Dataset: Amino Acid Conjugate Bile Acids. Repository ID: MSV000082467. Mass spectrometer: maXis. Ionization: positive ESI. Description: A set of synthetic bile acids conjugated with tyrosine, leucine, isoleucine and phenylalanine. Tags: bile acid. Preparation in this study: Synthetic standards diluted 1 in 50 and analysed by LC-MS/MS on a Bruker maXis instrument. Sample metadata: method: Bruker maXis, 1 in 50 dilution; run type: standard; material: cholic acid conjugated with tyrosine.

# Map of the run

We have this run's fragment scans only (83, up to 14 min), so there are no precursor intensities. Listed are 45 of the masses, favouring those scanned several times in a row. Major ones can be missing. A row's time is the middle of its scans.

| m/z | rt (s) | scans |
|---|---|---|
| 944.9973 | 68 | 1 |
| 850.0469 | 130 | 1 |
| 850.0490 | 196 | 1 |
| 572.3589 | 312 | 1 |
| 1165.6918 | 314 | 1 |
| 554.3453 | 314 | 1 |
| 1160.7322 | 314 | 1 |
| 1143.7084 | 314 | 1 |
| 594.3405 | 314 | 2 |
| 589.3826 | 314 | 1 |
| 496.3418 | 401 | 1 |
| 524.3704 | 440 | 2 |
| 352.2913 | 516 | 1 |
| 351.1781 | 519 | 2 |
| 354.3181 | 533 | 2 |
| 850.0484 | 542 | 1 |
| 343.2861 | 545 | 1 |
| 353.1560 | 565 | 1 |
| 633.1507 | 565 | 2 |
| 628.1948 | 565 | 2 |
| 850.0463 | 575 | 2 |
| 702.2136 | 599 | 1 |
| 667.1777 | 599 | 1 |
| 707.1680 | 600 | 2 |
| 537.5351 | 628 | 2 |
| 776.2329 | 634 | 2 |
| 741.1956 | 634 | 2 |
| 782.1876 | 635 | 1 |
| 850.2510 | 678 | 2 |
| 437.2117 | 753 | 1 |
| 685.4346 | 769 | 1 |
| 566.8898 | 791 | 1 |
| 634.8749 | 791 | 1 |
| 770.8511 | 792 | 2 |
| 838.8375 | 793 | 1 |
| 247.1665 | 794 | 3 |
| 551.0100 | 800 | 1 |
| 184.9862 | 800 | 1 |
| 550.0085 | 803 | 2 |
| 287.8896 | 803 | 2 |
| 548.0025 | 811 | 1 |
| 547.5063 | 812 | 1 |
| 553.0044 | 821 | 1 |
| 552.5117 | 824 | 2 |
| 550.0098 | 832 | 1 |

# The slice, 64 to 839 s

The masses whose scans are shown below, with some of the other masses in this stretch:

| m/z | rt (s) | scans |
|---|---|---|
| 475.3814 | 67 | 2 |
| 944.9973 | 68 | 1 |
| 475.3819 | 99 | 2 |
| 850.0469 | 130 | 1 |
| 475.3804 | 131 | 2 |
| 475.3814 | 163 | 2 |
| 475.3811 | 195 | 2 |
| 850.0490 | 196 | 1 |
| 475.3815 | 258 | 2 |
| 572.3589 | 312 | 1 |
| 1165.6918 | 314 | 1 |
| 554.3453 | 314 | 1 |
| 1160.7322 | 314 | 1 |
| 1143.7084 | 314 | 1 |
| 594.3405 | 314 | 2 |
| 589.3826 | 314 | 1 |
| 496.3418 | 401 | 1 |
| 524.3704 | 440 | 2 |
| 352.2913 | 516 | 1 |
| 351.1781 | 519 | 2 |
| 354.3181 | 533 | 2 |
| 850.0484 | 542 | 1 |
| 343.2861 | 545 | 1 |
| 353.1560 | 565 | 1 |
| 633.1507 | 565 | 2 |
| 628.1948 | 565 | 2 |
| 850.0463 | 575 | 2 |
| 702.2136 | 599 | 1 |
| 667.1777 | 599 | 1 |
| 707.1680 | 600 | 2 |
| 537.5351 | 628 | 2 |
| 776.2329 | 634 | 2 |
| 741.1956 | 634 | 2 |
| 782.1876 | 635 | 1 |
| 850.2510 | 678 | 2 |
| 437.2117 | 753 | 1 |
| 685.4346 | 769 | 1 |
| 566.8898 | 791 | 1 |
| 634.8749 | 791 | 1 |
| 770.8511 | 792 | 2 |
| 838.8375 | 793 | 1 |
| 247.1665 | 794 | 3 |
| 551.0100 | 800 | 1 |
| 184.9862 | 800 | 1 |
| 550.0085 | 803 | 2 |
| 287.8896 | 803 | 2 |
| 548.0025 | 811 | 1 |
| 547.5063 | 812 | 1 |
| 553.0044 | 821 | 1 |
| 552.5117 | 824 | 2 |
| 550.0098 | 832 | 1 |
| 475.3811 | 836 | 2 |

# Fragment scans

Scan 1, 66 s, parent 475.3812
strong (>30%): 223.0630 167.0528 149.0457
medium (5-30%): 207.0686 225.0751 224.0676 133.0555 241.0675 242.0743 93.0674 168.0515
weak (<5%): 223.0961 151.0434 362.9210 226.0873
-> Likely siloxane background ion.

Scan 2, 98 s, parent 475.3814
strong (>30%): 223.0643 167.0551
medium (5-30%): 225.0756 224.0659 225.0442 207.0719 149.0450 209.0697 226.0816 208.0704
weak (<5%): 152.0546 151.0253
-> Likely siloxane background ion.

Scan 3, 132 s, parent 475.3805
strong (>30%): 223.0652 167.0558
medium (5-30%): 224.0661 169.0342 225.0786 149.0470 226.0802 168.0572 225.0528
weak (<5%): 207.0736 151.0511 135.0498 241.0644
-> Likely siloxane background ion.

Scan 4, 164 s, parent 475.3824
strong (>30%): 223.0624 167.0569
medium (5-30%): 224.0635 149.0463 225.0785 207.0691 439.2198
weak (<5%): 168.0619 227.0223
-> Likely siloxane background ion.

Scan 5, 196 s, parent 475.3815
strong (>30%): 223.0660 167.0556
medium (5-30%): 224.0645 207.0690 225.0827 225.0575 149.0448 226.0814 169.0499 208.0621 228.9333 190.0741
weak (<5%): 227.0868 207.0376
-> Likely siloxane background ion.

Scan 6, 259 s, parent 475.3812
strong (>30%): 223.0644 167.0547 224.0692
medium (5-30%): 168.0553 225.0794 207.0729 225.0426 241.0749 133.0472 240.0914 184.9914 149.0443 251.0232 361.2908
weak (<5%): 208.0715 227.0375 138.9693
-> Likely siloxane background ion.

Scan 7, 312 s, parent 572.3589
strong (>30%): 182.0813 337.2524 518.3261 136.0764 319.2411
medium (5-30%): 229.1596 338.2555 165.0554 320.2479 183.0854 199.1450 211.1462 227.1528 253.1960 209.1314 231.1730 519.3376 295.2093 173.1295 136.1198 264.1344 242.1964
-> Formula C33H49NO7, ion [M+H]+. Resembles Tyr-CA (CC(CCC(=O)NC(Cc1ccc(O)cc1)C(=O)O)C1CCC2C3C(O)CC4CC(O)CCC4(C)C3CC(O)C12C) but not peak for peak; possibly an isomer. Could also be Tyr-aMCA (CC(CCC(=O)NC(Cc1ccc(O)cc1)C(=O)O)C1CCC2C3C(O)C(O)C4CC(O)CCC4(C)C3CCC12C).
Fragment ions: 518.3261 = C33H44NO4+; 337.2524 = C24H33O+; 319.2411 = C24H31+; 229.1596 = C16H21O+; 182.0813 = C9H12NO3+; 165.0554 = C9H9O3+; 136.0764 = C8H10NO+

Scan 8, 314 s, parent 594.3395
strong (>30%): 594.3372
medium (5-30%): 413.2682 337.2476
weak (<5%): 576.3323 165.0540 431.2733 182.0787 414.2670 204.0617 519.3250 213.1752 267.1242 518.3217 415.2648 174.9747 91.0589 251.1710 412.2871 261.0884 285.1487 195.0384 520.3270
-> Appears at about the same time as scan 7, and the two masses fit one molecule, C33H49NO7, as [M+H]+ there and [M+Na]+ here. From this scan alone: No confident formula. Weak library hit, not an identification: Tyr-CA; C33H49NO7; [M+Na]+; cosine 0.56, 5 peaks. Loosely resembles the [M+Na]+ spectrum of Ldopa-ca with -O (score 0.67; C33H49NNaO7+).

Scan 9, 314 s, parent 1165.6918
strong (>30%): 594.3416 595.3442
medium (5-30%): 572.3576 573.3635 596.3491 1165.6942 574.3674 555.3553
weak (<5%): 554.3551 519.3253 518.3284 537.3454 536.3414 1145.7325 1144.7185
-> Elutes with scan 7, and together they fit one molecule, C33H49NO7, as [M+H]+ there and [2M+Na]+ here. The ion is then C66H98N2NaO14+.

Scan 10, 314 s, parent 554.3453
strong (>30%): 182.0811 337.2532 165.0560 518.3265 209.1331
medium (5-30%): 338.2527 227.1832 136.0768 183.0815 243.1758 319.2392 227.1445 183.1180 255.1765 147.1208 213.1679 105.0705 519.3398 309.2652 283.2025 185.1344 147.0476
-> Likely Tyr-CA, CC(CCC(=O)NC(Cc1ccc(O)cc1)C(=O)O)C1CCC2C3C(O)CC4CC(O)CCC4(C)C3CC(O)C12C or a close isomer (C33H49NO7, [M+H-H2O]+). Likely class: Steroids and steroid derivatives.
Fragment ions: 518.3265 = C33H44NO4+; 338.2527 = C16H36NO6+; 337.2532 = C24H33O+; 243.1758 = C17H23O+; 227.1445 = C16H19O+; 209.1331 = C16H17+; 183.1180 = C14H15+; 182.0811 = C9H12NO3+; 136.0768 = C8H10NO+; 105.0705 = C8H9+
Ranked candidates: 0.32 Tyr-CA, CC(CCC(=O)NC(Cc1ccc(O)cc1)C(=O)O)C1CCC2C3C(O)CC4CC(O)CCC4(C)C3CC(O)C12C as [M+H-H2O]+; 0.04 CC(CCC(=O)NC(Cc1ccc(O)cc1)C(=O)O)C1C(O)CC2C3C(O)CC4CC(O)CCC4(C)C3CCC21C as [M+H-H2O]+ (in silico); 0.03 CC(CCC(=O)NC(Cc1ccc(O)cc1)C(=O)O)C1CCC2C3C=CC4CC(O)CCC4(C)C3CC(O)C12C as [M+H]+ (in silico); 0.61 none of these

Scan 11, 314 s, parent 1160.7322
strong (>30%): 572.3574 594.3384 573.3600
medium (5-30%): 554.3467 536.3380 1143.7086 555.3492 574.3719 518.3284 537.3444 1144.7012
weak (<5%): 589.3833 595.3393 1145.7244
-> Comes out with scan 10, and together they fit one molecule, C33H49NO7, as [M+H-H2O]+ there and [2M+NH4]+ here. The ion is then C66H102N3O14+.

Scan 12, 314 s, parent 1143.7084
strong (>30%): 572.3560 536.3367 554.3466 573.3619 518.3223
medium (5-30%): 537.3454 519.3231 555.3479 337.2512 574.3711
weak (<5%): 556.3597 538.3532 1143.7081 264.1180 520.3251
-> Comes out with scan 10, and together they fit one molecule, C33H49NO7, as [M+H-H2O]+ there and [2M+H]+ here. That would make the ion C66H99N2O14+.

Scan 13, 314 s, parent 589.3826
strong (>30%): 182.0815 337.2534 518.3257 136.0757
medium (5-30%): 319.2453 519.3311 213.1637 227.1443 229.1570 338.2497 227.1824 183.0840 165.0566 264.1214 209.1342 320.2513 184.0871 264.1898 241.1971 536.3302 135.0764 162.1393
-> Appears at about the same time as scan 10, and together they fit one molecule, C33H49NO7, as [M+H-H2O]+ there and [M+NH4]+ here. Likely Tyr-CA, CC(CCC(=O)NC(Cc1ccc(O)cc1)C(=O)O)C1CCC2C3C(O)CC4CC(O)CCC4(C)C3CC(O)C12C or a close isomer (C33H49NO7, [M+NH4]+). Likely class: Steroids and steroid derivatives.
Fragment ions: 518.3257 = C33H44NO4+; 338.2497 = C23H32NO+; 337.2534 = C24H33O+; 227.1443 = C16H19O+; 213.1637 = C16H21+; 182.0815 = C9H12NO3+; 136.0757 = C8H10NO+; 135.0764 = C4H11N2O3+
Ranked candidates for C33H49NO7 [M+NH4]+: 0.23 Tyr-CA, CC(CCC(=O)NC(Cc1ccc(O)cc1)C(=O)O)C1CCC2C3C(O)CC4CC(O)CCC4(C)C3CC(O)C12C; 0.77 none of these

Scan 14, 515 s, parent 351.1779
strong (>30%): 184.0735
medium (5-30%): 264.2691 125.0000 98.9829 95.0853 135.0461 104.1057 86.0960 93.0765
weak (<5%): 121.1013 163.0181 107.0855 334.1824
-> Small ions: 95.0853 C7H11+, 86.0960 C5H12N+. No confident formula. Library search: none.

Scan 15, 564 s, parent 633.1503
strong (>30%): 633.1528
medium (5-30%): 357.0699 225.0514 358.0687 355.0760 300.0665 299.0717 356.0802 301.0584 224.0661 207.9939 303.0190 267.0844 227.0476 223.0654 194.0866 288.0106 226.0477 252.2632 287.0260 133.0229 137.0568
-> No confident formula. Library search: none.

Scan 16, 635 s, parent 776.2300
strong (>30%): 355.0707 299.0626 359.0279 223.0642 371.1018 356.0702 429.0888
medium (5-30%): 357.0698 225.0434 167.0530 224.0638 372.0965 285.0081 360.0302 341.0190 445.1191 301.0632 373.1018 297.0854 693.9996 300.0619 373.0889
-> Likely siloxane background ion.

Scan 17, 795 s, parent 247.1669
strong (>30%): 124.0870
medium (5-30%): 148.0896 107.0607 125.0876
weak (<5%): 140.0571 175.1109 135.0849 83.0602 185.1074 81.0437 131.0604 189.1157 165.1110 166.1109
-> Best ion formula, uncertain: C12H19N6+.
Fragment ions: 124.0870 = C6H10N3+; 107.0607 = C6H7N2+

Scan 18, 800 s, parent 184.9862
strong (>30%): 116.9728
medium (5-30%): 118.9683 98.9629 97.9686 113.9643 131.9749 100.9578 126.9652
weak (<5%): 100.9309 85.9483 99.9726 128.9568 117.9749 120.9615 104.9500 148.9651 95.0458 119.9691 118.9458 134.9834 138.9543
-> Likely inorganic or metal-containing ion.

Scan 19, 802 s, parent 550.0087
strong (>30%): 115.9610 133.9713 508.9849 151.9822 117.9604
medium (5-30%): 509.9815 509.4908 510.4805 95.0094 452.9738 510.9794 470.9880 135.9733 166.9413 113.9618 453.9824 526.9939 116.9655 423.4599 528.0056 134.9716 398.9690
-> Likely inorganic or metal-containing ion.

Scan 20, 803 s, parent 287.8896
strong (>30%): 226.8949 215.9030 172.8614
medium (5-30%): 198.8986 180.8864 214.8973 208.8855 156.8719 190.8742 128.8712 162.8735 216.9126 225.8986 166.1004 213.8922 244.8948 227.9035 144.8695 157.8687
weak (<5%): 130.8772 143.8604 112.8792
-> Likely inorganic or metal-containing ion.

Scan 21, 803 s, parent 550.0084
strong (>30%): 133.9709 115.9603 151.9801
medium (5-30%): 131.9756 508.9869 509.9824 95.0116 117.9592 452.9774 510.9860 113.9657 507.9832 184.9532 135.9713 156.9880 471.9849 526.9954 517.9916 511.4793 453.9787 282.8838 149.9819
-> Likely inorganic or metal-containing ion.

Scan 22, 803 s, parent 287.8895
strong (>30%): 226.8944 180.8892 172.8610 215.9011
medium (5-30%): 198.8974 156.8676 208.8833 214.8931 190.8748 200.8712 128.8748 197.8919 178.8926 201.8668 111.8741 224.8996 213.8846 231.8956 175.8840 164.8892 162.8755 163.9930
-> Likely inorganic or metal-containing ion.

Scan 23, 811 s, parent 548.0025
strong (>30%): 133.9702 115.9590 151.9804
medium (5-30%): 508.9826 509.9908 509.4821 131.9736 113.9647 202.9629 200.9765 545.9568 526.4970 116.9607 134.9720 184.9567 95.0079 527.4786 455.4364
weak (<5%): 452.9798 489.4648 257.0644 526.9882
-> Likely inorganic or metal-containing ion.

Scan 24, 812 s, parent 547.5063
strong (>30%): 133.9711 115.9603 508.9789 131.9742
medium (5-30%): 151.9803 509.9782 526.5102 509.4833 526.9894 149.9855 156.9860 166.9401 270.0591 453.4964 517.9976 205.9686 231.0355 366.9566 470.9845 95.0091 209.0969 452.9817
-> Likely inorganic or metal-containing ion.

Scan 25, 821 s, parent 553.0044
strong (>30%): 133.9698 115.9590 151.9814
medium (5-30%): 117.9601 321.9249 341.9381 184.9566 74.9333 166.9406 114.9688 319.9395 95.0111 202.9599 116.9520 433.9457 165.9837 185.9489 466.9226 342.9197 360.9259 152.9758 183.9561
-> Likely inorganic or metal-containing ion.

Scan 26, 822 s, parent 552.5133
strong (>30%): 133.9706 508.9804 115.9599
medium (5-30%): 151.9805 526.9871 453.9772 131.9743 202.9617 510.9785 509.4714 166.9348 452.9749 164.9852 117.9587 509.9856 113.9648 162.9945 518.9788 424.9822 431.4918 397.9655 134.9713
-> Likely inorganic or metal-containing ion.

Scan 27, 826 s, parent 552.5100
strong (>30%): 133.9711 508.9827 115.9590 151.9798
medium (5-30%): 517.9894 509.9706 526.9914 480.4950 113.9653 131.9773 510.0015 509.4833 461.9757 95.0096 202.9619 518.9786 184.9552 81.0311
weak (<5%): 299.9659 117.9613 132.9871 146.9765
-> Likely inorganic or metal-containing ion.

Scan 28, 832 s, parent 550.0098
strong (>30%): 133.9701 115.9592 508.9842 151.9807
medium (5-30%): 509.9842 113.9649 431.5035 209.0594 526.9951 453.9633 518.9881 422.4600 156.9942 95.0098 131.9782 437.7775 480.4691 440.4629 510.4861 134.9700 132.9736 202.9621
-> Likely inorganic or metal-containing ion.

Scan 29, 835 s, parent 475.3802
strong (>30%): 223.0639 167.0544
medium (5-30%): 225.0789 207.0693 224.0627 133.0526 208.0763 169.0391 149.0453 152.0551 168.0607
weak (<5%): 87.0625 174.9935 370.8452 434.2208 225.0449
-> Likely siloxane background ion.

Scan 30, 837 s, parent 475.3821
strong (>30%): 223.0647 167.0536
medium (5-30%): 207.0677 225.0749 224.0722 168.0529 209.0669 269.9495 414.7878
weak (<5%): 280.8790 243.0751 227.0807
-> Likely siloxane background ion.

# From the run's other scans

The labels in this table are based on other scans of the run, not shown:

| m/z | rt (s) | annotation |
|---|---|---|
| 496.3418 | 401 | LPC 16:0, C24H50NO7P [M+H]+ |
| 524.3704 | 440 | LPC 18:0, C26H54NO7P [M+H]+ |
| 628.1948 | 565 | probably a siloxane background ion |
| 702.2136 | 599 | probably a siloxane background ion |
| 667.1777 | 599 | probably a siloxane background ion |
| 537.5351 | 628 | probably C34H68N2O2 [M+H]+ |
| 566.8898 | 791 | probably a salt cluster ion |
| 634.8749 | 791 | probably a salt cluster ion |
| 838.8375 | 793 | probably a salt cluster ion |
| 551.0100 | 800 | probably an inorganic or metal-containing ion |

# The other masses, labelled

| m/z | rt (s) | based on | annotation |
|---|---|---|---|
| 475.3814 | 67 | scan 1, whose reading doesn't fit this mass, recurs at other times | unknown (perhaps background, or a peak's tail) |
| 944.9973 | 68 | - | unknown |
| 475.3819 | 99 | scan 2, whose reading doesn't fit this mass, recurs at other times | unknown (perhaps background, or a peak's tail) |
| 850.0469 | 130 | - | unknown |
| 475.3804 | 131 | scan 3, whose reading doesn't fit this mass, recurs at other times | unknown (perhaps background, or a peak's tail) |
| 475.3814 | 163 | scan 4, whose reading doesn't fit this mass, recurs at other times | unknown (perhaps background, or a peak's tail) |
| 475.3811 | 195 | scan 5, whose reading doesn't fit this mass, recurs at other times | unknown (perhaps background, or a peak's tail) |
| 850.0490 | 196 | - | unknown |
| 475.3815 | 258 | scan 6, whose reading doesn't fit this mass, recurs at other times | unknown (perhaps background, or a peak's tail) |
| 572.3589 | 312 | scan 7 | tentatively Tyr-CA or an isomer, C33H49NO7 [M+H]+ |
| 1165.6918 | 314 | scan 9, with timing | probably [2M+Na]+ of the molecule that gives 572.3589 (tentatively Tyr-CA or an isomer) |
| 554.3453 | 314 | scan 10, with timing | probably [M+H-H2O]+ of the molecule that gives 589.3826 (likely Tyr-CA or an isomer) |
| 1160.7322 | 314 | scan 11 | probably C66H102N3O14+ (the spectrum may be mixed) |
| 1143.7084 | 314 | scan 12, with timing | probably [2M+H]+ of the molecule that gives 589.3826 (likely Tyr-CA or an isomer) |
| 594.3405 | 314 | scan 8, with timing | probably [M+Na]+ of the molecule that gives 572.3589 (tentatively Tyr-CA or an isomer) |
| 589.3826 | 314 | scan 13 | likely Tyr-CA or an isomer, C33H49NO7 [M+NH4]+ |
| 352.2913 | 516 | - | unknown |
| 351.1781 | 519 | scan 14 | unknown |
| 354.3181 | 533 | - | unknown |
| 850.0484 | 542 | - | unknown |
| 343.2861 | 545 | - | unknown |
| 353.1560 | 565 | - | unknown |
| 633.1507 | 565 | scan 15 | unknown |
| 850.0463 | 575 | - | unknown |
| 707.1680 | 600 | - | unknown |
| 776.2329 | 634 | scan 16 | probably a siloxane background ion |
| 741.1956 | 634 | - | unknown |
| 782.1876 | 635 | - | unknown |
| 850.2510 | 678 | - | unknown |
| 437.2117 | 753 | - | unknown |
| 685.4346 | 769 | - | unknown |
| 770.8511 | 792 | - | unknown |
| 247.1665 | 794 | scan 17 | tentatively C12H19N6+ |
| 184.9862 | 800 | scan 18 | probably an inorganic or metal-containing ion |
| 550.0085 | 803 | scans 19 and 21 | probably an inorganic or metal-containing ion |
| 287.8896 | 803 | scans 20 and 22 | probably an inorganic or metal-containing ion |
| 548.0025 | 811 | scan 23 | probably an inorganic or metal-containing ion |
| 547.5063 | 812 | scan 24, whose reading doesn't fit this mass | unknown |
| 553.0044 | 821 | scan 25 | probably an inorganic or metal-containing ion |
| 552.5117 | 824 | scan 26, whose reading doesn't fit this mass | unknown |
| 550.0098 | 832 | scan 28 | probably an inorganic or metal-containing ion |
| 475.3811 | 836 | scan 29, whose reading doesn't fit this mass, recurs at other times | unknown (perhaps background, or a peak's tail) |

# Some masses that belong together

- At 312 s, 3 masses probably come from one molecule, tentatively Tyr-CA or an isomer (C33H49NO7): 572.3589 [M+H]+, 594.3405 [M+Na]+ and 1165.6918 [2M+Na]+.
- At 314 s, 3 masses probably come from one molecule, likely Tyr-CA or an isomer (C33H49NO7): 589.3826 [M+NH4]+, 554.3453 [M+H-H2O]+ and 1143.7084 [2M+H]+.